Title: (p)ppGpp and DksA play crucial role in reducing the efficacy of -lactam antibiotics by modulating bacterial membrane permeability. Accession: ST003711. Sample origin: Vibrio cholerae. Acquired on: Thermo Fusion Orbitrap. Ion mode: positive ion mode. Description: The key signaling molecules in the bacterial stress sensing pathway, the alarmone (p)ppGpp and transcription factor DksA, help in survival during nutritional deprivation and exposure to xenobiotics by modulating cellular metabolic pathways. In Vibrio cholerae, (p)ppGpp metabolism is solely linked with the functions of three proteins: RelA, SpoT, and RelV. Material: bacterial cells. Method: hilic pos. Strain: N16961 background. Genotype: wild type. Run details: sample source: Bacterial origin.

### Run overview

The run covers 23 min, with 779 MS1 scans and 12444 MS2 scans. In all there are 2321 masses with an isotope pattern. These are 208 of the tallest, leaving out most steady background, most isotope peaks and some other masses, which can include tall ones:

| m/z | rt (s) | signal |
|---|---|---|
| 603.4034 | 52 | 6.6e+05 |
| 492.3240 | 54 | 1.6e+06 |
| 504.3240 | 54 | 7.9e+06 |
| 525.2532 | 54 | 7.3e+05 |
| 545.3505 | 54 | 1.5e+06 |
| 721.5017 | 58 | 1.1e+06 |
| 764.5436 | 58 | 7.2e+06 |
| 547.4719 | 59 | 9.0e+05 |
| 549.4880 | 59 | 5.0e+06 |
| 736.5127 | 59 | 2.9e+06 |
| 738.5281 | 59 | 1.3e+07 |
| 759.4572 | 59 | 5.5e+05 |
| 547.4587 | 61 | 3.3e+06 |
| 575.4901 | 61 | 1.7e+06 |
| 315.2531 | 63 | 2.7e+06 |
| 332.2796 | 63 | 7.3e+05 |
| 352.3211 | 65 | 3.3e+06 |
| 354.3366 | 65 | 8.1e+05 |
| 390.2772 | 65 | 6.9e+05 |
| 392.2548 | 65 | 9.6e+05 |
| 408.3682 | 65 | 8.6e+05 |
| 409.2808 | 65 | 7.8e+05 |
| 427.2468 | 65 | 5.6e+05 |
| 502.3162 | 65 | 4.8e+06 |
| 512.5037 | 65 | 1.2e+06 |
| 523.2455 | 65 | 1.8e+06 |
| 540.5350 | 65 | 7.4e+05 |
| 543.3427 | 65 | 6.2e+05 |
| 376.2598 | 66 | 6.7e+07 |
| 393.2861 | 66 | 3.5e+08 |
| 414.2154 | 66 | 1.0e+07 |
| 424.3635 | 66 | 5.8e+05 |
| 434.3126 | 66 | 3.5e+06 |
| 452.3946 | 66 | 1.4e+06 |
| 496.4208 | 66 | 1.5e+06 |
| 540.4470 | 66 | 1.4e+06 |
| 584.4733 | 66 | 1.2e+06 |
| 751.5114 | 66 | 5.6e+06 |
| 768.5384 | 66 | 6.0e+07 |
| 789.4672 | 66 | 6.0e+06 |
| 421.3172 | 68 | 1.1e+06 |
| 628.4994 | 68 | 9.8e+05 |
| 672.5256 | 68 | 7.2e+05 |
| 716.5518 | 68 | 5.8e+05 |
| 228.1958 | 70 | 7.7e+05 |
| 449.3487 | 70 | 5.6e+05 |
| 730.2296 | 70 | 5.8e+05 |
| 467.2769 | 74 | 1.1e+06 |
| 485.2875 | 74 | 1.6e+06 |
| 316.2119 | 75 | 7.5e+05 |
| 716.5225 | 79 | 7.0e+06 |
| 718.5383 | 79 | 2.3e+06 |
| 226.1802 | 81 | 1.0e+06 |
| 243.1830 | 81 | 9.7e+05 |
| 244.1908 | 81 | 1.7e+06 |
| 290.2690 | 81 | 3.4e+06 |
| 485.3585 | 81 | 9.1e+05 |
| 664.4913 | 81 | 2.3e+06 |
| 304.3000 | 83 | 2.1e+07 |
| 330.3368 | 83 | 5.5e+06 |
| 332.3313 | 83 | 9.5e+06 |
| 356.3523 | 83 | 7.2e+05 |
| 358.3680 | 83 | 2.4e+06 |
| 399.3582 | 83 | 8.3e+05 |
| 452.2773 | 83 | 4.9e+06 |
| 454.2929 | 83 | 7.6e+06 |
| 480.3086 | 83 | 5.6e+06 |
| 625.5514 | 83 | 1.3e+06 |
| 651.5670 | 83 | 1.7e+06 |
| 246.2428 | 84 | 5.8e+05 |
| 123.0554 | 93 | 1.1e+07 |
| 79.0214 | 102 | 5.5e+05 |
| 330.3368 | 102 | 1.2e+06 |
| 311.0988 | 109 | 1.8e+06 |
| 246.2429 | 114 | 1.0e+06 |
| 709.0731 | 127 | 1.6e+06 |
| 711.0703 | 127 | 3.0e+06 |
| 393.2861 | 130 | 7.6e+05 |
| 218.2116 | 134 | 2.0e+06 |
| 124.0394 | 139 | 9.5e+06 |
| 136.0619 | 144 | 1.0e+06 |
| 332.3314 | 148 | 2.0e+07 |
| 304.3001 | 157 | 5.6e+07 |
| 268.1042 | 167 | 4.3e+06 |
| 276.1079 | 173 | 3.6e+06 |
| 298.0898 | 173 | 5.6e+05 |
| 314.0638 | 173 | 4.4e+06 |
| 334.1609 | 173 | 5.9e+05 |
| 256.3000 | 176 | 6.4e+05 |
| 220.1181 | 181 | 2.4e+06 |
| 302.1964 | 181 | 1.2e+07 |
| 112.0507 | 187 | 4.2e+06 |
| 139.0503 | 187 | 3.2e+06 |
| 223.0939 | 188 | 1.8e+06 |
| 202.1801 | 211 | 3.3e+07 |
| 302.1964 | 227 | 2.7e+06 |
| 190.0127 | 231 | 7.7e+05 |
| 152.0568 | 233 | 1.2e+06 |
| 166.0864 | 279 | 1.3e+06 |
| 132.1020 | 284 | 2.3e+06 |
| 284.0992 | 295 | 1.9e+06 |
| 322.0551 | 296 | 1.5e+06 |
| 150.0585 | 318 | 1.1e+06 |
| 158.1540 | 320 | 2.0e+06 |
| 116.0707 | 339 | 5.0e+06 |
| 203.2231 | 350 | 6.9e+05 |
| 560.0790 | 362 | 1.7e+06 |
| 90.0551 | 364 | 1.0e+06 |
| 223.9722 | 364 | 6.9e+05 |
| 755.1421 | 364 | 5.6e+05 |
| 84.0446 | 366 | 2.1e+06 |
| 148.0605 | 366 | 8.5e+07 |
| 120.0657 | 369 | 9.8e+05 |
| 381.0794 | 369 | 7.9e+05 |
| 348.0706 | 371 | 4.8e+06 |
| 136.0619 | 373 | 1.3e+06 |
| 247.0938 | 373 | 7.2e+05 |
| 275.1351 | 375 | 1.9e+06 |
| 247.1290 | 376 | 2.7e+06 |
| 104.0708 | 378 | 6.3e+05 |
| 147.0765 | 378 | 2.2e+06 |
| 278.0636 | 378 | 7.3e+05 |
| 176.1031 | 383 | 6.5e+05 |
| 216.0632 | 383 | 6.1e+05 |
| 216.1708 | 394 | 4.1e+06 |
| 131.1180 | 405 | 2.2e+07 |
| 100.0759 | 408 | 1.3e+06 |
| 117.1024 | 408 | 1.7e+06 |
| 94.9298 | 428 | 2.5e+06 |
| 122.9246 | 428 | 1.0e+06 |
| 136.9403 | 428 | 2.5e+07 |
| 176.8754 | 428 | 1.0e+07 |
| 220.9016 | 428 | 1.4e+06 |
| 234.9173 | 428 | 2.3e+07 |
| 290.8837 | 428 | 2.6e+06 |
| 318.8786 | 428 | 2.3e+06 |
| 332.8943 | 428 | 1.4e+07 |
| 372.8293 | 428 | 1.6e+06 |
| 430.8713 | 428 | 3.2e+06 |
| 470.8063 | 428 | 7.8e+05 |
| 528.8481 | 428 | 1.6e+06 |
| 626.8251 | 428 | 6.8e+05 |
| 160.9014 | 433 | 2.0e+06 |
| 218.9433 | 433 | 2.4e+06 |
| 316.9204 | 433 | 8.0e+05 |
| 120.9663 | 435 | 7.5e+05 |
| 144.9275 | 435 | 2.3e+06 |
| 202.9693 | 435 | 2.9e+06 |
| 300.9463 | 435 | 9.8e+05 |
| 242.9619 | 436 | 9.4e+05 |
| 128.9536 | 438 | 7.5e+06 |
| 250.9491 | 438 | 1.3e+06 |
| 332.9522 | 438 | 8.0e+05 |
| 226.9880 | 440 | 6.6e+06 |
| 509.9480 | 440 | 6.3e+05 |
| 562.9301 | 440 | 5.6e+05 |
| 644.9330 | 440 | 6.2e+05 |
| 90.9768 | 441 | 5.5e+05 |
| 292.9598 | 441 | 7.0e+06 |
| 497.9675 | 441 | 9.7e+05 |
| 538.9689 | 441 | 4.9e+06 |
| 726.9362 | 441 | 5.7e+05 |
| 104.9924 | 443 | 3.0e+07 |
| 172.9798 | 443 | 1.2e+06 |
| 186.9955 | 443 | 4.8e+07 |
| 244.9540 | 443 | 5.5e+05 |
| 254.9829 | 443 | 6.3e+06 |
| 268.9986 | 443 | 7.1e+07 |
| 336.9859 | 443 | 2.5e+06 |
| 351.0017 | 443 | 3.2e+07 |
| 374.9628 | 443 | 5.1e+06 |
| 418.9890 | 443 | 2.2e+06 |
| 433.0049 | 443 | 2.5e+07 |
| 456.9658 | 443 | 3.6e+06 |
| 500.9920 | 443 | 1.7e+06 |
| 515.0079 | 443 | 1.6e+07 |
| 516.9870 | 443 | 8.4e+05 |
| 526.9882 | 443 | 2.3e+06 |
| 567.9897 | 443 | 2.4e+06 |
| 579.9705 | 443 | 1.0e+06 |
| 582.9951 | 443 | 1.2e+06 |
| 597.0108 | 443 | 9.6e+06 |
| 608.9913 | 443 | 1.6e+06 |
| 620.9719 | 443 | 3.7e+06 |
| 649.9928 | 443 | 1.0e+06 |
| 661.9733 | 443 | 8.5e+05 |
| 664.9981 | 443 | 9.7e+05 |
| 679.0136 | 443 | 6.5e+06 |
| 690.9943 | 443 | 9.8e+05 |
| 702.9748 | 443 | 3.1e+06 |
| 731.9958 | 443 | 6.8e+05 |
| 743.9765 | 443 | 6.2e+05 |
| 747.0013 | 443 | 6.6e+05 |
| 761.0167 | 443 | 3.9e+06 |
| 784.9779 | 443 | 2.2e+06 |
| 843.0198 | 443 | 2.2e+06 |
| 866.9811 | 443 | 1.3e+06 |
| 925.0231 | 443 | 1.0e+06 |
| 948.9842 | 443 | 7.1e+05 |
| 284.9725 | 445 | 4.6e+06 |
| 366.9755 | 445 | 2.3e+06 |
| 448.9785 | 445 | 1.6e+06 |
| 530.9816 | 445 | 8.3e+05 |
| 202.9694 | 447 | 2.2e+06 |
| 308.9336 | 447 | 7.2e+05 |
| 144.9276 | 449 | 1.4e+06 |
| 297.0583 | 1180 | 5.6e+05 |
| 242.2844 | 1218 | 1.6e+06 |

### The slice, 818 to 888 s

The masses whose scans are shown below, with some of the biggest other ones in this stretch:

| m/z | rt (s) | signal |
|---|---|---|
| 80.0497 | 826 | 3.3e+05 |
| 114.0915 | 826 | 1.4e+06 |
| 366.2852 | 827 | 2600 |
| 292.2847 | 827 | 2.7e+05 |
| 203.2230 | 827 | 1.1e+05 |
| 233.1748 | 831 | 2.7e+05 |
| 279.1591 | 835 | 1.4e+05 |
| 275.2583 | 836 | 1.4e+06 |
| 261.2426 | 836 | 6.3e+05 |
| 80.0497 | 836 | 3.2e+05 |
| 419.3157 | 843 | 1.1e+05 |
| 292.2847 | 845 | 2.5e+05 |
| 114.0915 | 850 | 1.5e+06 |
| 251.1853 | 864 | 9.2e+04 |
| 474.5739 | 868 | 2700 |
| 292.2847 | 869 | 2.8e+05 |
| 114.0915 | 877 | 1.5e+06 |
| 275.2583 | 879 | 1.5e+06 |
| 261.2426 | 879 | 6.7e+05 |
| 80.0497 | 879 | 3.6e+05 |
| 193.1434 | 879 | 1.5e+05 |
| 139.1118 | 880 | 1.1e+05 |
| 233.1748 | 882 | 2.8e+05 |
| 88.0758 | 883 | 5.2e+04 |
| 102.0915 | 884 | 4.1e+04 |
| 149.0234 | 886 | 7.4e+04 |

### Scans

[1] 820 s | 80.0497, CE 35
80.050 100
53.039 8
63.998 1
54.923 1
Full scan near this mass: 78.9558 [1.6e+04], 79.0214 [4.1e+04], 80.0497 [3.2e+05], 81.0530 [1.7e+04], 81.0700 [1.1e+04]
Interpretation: Composition C5H6N+; not identified further. Confidence 0.92.
Peaks:
  m/z 80.050 C5H6N+ precursor
  m/z 53.039 C4H5+ (HCN lost)

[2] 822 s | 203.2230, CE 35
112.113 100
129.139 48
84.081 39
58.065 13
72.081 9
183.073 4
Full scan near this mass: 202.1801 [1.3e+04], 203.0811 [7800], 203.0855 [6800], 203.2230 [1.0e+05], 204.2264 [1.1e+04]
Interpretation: Neutral formula C10H26N4 ([M+H]+); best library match Spermine, SMILES NCCCNCCCCNCCCN. Compound class: Organic nitrogen compounds > Organonitrogen compounds.
Peaks:
  m/z 129.139 C7H17N2+ (C3H10N2 lost)
  m/z 84.081 C5H10N+
  m/z 72.081 C4H10N+ (C6H17N3 lost)
  m/z 58.065 C3H8N+ (C7H19N3 lost)

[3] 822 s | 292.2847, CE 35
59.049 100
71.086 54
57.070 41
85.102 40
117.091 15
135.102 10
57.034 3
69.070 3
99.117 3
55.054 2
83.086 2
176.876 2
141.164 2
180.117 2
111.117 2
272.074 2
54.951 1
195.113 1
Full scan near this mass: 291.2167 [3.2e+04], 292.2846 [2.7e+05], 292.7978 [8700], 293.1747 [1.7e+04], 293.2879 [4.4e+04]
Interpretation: Likely formula C16H34O3 ([M+NH4]+, ion C16H38NO3+). Confidence 0.95.
Peaks:
  m/z 135.102 C6H15O3+ (C10H23N lost)
  m/z 117.091 C6H13O2+
  m/z 85.102 C6H13+
  m/z 71.086 C5H11+
  m/z 59.049 C3H7O+
  m/z 57.070 C4H9+

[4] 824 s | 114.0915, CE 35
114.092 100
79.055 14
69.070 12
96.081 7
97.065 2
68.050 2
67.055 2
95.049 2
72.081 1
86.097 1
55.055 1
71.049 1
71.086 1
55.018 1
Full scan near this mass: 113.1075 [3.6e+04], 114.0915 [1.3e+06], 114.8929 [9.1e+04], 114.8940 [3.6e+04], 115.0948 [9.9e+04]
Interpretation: Composition C6H12NO+; not identified further. Confidence 1.00.
Peaks:
  m/z 114.092 C6H12NO+ precursor
  m/z 97.065 C6H9O+ (NH3 lost)
  m/z 96.081 C6H10N+ (H2O lost)
  m/z 86.097 C5H12N+ (CO lost)
  m/z 79.055 C6H7+ (H2O + NH3 lost)
  m/z 72.081 C4H10N+ (C2H2O lost)
  m/z 71.086 C5H11+ (HNCO lost)
  m/z 71.049 C4H7O+ (C2H5N lost)
  m/z 69.070 C5H9+ (CH3NO lost)
  m/z 68.050 C4H6N+ (C2H6O lost)
  m/z 67.055 C5H7+ (CH5NO lost)
  m/z 55.055 C4H7+ (C2H5NO lost)

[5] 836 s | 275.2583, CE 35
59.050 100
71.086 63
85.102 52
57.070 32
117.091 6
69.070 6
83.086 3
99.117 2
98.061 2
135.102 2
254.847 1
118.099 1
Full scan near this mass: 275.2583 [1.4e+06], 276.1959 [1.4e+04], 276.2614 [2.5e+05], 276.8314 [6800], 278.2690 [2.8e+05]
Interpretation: Likely formula C16H34O3 ([M+H]+, ion C16H35O3+). Confidence 0.99.
Peaks:
  m/z 117.091 C6H13O2+ (C10H22O lost)
  m/z 85.102 C6H13+ (C10H22O3 lost)
  m/z 71.086 C5H11+
  m/z 69.070 C5H9+
  m/z 59.050 C3H7O+
  m/z 57.070 C4H9+
Chance of each structure for C16H34O3 [M+H]+:
  1-(1-decoxypropan-2-yloxy)propan-2-ol, CCCCCCCCCCOCC(C)OCC(C)O 11%
  CC(C)CCCC(C)CCOCC(C)OCC(C)O (in silico) 8%
  something else 81%

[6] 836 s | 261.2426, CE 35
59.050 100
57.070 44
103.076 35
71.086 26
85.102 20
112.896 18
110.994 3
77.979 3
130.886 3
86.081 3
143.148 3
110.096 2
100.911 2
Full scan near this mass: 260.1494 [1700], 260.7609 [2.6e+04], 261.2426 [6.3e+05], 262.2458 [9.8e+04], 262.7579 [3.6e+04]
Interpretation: Likely formula C15H32O3 ([M+H]+, ion C15H33O3+). Confidence 0.97. Class: Organooxygen compounds.
Peaks:
  m/z 103.076 C5H11O2+ (C10H22O lost)
  m/z 85.102 C6H13+ (C9H20O3 lost)
  m/z 71.086 C5H11+ (C10H22O3 lost)
  m/z 59.050 C3H7O+
  m/z 57.070 C4H9+
Chance of each structure for C15H32O3 [M+H]+:
  1-[2-(2-methoxyethoxy)ethoxy]decane, CCCCCCCCCCOCCOCCOC 45%
  something else 55%

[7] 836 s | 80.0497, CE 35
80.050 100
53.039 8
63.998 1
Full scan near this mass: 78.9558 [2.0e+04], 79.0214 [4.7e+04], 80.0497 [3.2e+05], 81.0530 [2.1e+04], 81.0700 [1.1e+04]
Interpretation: Composition C5H6N+; not identified further. Confidence 0.98.
Peaks:
  m/z 80.050 C5H6N+ precursor
  m/z 53.039 C4H5+ (HCN lost)

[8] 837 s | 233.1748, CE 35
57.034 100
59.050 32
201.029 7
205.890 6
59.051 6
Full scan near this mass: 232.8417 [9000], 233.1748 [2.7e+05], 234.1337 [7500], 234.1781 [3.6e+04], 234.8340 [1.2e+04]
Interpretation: Composition C12H25O4+; not identified further. Confidence 0.98.
Peaks:
  m/z 59.050 C3H7O+ (C9H18O3 lost)
  m/z 57.034 C3H5O+ (C9H20O3 lost)

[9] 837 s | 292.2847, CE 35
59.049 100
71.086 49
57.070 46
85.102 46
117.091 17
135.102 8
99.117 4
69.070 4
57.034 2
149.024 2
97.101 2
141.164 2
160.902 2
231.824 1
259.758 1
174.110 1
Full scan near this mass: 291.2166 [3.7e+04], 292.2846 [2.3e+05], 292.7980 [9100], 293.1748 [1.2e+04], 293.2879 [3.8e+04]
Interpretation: Likely formula C16H34O3 ([M+NH4]+, ion C16H38NO3+). Confidence 0.95.
Peaks:
  m/z 135.102 C6H15O3+ (C10H23N lost)
  m/z 117.091 C6H13O2+
  m/z 99.117 C7H15+
  m/z 85.102 C6H13+
  m/z 71.086 C5H11+
  m/z 59.049 C3H7O+
  m/z 57.070 C4H9+

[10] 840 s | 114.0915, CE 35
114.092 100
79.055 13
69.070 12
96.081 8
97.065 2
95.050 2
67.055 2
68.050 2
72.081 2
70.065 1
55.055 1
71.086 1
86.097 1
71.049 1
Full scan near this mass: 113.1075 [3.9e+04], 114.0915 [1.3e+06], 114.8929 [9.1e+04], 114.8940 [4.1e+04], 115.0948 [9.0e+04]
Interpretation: Composition C6H12NO+; not identified further. Confidence 1.00.
Peaks:
  m/z 114.092 C6H12NO+ precursor
  m/z 97.065 C6H9O+ (NH3 lost)
  m/z 96.081 C6H10N+ (H2O lost)
  m/z 86.097 C5H12N+ (CO lost)
  m/z 79.055 C6H7+ (H2O + NH3 lost)
  m/z 72.081 C4H10N+ (C2H2O lost)
  m/z 71.086 C5H11+ (HNCO lost)
  m/z 71.049 C4H7O+ (C2H5N lost)
  m/z 70.065 C4H8N+ (C2H4O lost)
  m/z 69.070 C5H9+ (CH3NO lost)
  m/z 68.050 C4H6N+ (C2H6O lost)
  m/z 67.055 C5H7+ (CH5NO lost)
  m/z 55.055 C4H7+ (C2H5NO lost)

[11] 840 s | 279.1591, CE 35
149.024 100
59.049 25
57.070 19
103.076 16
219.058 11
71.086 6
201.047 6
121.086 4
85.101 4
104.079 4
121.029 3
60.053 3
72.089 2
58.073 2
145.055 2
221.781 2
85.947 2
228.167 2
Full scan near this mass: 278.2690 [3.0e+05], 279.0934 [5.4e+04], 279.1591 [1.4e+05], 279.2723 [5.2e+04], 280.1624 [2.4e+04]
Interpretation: Composition C16H23O4+; not identified further. Confidence 1.00. Class: Benzene and substituted derivatives.
Peaks:
  m/z 149.024 C8H5O3+ (C8H18O lost)
  m/z 121.086 C5H13O3+ (C11H10O lost)
  m/z 103.076 C5H11O2+ (C11H12O2 lost)
  m/z 85.101 C6H13+ (C10H10O4 lost)
  m/z 71.086 C5H11+
  m/z 59.049 C3H7O+
  m/z 57.070 C4H9+
Chance of each structure for C16H22O4 [M+H]+:
  Dibutyl phthalate, CCCCOC(=O)c1ccccc1C(=O)OCCCC 29%
  Octyl hydrogen phthalate, CCCCCCCCOC(=O)c1ccccc1C(=O)O 7%
  Diisobutyl phthalate, CC(C)COC(=O)c1ccccc1C(=O)OCC(C)C 6%
  something else 58%

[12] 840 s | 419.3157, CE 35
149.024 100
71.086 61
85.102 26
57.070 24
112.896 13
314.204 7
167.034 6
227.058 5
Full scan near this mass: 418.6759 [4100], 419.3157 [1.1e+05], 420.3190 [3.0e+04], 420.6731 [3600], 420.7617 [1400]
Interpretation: Level 4: C26H43O4+.
Peaks:
  m/z 167.034 C8H7O4+
  m/z 149.024 C8H5O3+
  m/z 85.102 C6H13+
  m/z 71.086 C5H11+
  m/z 57.070 C4H9+

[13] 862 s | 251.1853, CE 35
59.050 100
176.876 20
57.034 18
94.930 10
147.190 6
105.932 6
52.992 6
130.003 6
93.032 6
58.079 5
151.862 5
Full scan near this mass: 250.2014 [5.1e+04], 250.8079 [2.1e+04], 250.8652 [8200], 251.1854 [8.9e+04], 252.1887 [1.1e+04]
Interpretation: Composition C12H27O5+; not identified further. This ion alone may not settle the call. Confidence 0.94.
Peaks:
  m/z 59.050 C3H7O+ (C9H20O4 lost)
  m/z 57.034 C3H5O+

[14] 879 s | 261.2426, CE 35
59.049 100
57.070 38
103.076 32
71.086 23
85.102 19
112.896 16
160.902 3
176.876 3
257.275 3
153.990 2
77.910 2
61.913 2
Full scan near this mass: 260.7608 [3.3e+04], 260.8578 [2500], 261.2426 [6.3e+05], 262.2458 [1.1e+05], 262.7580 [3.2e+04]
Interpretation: Likely formula C15H32O3 ([M+H]+, ion C15H33O3+). Confidence 0.97. Class: Organooxygen compounds.
Peaks:
  m/z 103.076 C5H11O2+ (C10H22O lost)
  m/z 85.102 C6H13+ (C9H20O3 lost)
  m/z 71.086 C5H11+ (C10H22O3 lost)
  m/z 59.049 C3H7O+
  m/z 57.070 C4H9+
Chance of each structure for C15H32O3 [M+H]+:
  1-[2-(2-methoxyethoxy)ethoxy]decane, CCCCCCCCCCOCCOCCOC 45%
  something else 55%

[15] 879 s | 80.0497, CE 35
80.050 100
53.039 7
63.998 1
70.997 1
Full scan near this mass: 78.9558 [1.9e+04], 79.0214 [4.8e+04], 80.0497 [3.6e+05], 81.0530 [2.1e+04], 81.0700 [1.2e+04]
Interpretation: Composition C5H6N+; not identified further. May be an in-source fragment. Confidence 0.92.
Peaks:
  m/z 80.050 C5H6N+ precursor
  m/z 53.039 C4H5+ (HCN lost)

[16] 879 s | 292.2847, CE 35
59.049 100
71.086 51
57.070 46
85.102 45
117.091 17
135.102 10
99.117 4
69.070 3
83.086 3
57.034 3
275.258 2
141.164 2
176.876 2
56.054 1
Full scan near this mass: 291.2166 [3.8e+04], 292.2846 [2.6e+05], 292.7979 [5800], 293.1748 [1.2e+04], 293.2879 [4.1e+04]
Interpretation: Likely formula C16H34O3 ([M+NH4]+, ion C16H38NO3+). Confidence 0.95.
Peaks:
  m/z 135.102 C6H15O3+ (C10H23N lost)
  m/z 117.091 C6H13O2+
  m/z 85.102 C6H13+
  m/z 71.086 C5H11+
  m/z 59.049 C3H7O+
  m/z 57.070 C4H9+

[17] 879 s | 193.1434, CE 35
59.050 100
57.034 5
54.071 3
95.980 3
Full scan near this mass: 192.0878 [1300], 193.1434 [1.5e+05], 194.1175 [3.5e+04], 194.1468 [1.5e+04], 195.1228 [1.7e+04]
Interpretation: Composition C9H21O4+; not identified further. Confidence 0.97.
Peaks:
  m/z 59.050 C3H7O+ (C6H14O3 lost)
  m/z 57.034 C3H5O+

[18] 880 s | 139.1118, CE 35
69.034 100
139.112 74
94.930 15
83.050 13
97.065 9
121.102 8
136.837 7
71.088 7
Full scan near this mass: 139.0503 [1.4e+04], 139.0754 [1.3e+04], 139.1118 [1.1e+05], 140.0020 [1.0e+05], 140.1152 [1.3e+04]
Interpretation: Composition C9H15O+; not identified further. Confidence 0.99.
Peaks:
  m/z 139.112 C9H15O+ precursor
  m/z 121.102 C9H13+ (H2O lost)
  m/z 97.065 C6H9O+ (C3H6 lost)
  m/z 83.050 C5H7O+ (C4H8 lost)
  m/z 69.034 C4H5O+ (C5H10 lost)

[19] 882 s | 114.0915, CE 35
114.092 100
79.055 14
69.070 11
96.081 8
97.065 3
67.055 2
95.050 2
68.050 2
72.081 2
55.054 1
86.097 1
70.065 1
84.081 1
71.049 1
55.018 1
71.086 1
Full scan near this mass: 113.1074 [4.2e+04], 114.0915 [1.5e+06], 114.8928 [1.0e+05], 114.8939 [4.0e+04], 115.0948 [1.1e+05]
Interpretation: Composition C6H12NO+; not identified further. Confidence 1.00.
Peaks:
  m/z 114.092 C6H12NO+ precursor
  m/z 97.065 C6H9O+ (NH3 lost)
  m/z 96.081 C6H10N+ (H2O lost)
  m/z 86.097 C5H12N+ (CO lost)
  m/z 84.081 C5H10N+ (CH2O lost)
  m/z 79.055 C6H7+ (H2O + NH3 lost)
  m/z 72.081 C4H10N+ (C2H2O lost)
  m/z 70.065 C4H8N+ (C2H4O lost)
  m/z 69.070 C5H9+ (CH3NO lost)
  m/z 68.050 C4H6N+ (C2H6O lost)
  m/z 67.055 C5H7+ (CH5NO lost)
  m/z 55.054 C4H7+ (C2H5NO lost)

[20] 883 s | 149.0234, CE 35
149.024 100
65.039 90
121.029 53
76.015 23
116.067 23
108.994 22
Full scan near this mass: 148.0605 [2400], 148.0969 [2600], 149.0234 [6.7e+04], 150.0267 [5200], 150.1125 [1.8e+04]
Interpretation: Composition C8H5O3+; not identified further. Confidence 1.00.
Peaks:
  m/z 149.024 C8H5O3+ precursor
  m/z 121.029 C7H5O2+ (CO lost)
  m/z 65.039 C5H5+ (C3O3 lost)

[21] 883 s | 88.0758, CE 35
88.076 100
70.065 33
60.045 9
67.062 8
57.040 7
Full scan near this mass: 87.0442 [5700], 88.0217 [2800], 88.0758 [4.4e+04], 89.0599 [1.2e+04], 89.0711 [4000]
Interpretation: Likely formula C4H9NO ([M+H]+, ion C4H10NO+). Confidence 0.92.
Peaks:
  m/z 88.076 C4H10NO+ precursor
  m/z 70.065 C4H8N+ (H2O lost)
  m/z 60.045 C2H6NO+ (C2H4 lost)
Chance of each structure for C4H9NO [M+H]+:
  2-(1-Aziridinyl)ethanol, OCCN1CC1 28%
  2-aminobut-3-en-2-ol, C=CC(C)(N)O 6%
  something else 66%

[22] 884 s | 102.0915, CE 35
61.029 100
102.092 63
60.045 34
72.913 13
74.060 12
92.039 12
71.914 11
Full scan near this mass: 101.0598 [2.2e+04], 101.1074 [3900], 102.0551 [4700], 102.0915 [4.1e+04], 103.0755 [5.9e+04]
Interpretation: Ion formula probably C5H12NO+. This spectrum alone may not be enough to confirm it. Some main peaks are unassigned, so the spectrum may be mixed.

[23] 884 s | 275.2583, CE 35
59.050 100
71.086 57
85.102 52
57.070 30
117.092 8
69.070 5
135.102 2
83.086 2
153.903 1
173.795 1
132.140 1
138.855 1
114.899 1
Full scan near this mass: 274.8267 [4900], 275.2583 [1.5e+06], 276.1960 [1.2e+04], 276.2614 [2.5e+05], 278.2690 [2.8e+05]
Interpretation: Likely formula C16H34O3 ([M+H]+, ion C16H35O3+). Confidence 0.99.
Peaks:
  m/z 117.092 C6H13O2+ (C10H22O lost)
  m/z 85.102 C6H13+ (C10H22O3 lost)
  m/z 71.086 C5H11+
  m/z 69.070 C5H9+
  m/z 59.050 C3H7O+
  m/z 57.070 C4H9+
Chance of each structure for C16H34O3 [M+H]+:
  1-(1-decoxypropan-2-yloxy)propan-2-ol, CCCCCCCCCCOCC(C)OCC(C)O 11%
  CC(C)CCCC(C)CCOCC(C)OCC(C)O (in silico) 8%
  something else 81%

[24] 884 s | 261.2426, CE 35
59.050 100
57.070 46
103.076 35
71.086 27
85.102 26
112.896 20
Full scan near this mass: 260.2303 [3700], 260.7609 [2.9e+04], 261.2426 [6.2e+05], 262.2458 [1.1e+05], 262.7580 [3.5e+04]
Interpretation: Likely formula C15H32O3 ([M+H]+, ion C15H33O3+). Confidence 0.97. Class: Organooxygen compounds.
Peaks:
  m/z 103.076 C5H11O2+ (C10H22O lost)
  m/z 85.102 C6H13+ (C9H20O3 lost)
  m/z 71.086 C5H11+ (C10H22O3 lost)
  m/z 59.050 C3H7O+
  m/z 57.070 C4H9+
Chance of each structure for C15H32O3 [M+H]+:
  1-[2-(2-methoxyethoxy)ethoxy]decane, CCCCCCCCCCOCCOCCOC 45%
  something else 55%

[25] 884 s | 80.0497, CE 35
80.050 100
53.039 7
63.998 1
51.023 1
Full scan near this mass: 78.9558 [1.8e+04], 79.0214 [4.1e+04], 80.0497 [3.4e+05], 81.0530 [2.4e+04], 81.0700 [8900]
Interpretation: Composition C5H6N+; not identified further. Confidence 1.00.
Peaks:
  m/z 80.050 C5H6N+ precursor
  m/z 53.039 C4H5+ (HCN lost)
  m/z 51.023 C4H3+ (CH3N lost)

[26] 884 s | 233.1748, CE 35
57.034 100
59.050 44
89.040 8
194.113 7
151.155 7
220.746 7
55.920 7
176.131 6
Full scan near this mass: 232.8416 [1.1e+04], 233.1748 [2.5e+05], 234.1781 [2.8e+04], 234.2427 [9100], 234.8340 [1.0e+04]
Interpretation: Composition C12H25O4+; not identified further. Confidence 0.91.
Peaks:
  m/z 59.050 C3H7O+ (C9H18O3 lost)
  m/z 57.034 C3H5O+ (C9H20O3 lost)
Chance of each structure:
  Tetrapropylene glycol, CC(O)COC(C)COC(C)COC(C)CO as [M+H-H2O]+ 4%
  3-[3-(3-prop-2-enoxypropoxy)propoxy]propan-1-ol, C=CCOCCCOCCCOCCCO as [M+H]+ 3%
  CC=COC(C)COCC(C)OCC(C)O as [M+H]+ (in silico) 3%
  something else 90%

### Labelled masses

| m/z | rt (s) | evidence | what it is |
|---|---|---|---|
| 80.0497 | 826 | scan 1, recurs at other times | C5H6N+ (perhaps background, or a peak's tail) |
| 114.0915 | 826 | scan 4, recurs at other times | C6H12NO+ (perhaps background, or a peak's tail) |
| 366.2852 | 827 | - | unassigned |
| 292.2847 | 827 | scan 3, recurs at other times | probably C16H34O3 [M+NH4]+ (perhaps background, or a peak's tail) |
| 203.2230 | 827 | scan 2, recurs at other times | putatively Spermine, C10H26N4 [M+H]+ (perhaps background, or a peak's tail) |
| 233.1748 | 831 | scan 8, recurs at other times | C12H25O4+ (perhaps background, or a peak's tail) |
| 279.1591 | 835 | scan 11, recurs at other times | C16H23O4+ (perhaps background, or a peak's tail) |
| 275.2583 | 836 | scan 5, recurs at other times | probably C16H34O3 [M+H]+ (perhaps background, or a peak's tail) |
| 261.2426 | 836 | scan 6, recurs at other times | probably C15H32O3 [M+H]+ (perhaps background, or a peak's tail) |
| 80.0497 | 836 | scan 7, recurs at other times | C5H6N+ (perhaps background, or a peak's tail) |
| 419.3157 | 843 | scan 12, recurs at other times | C26H43O4+ (perhaps background, or a peak's tail) |
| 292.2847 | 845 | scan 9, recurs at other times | probably C16H34O3 [M+NH4]+ (perhaps background, or a peak's tail) |
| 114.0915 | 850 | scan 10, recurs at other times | C6H12NO+ (perhaps background, or a peak's tail) |
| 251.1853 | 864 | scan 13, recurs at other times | probably C12H27O5+ (perhaps background, or a peak's tail) |
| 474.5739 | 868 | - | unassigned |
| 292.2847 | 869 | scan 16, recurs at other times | probably C16H34O3 [M+NH4]+ (perhaps background, or a peak's tail) |
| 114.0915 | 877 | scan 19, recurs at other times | C6H12NO+ (perhaps background, or a peak's tail) |
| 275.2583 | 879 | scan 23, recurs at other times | probably C16H34O3 [M+H]+ (perhaps background, or a peak's tail) |
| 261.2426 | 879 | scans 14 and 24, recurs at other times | probably C15H32O3 [M+H]+ (perhaps background, or a peak's tail) |
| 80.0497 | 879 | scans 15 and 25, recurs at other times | C5H6N+ (perhaps background, or a peak's tail) |
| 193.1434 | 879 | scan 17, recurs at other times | C9H21O4+ (perhaps background, or a peak's tail) |
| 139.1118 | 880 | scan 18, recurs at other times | C9H15O+ (perhaps background, or a peak's tail) |
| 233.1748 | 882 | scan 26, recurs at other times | C12H25O4+ (perhaps background, or a peak's tail) |
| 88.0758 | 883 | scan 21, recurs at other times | probably C4H9NO [M+H]+ (perhaps background, or a peak's tail) |
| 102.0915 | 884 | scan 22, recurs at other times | tentatively C5H12NO+ (the spectrum may be mixed) (perhaps background, or a peak's tail) |
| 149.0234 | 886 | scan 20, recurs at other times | C8H5O3+ (perhaps background, or a peak's tail) |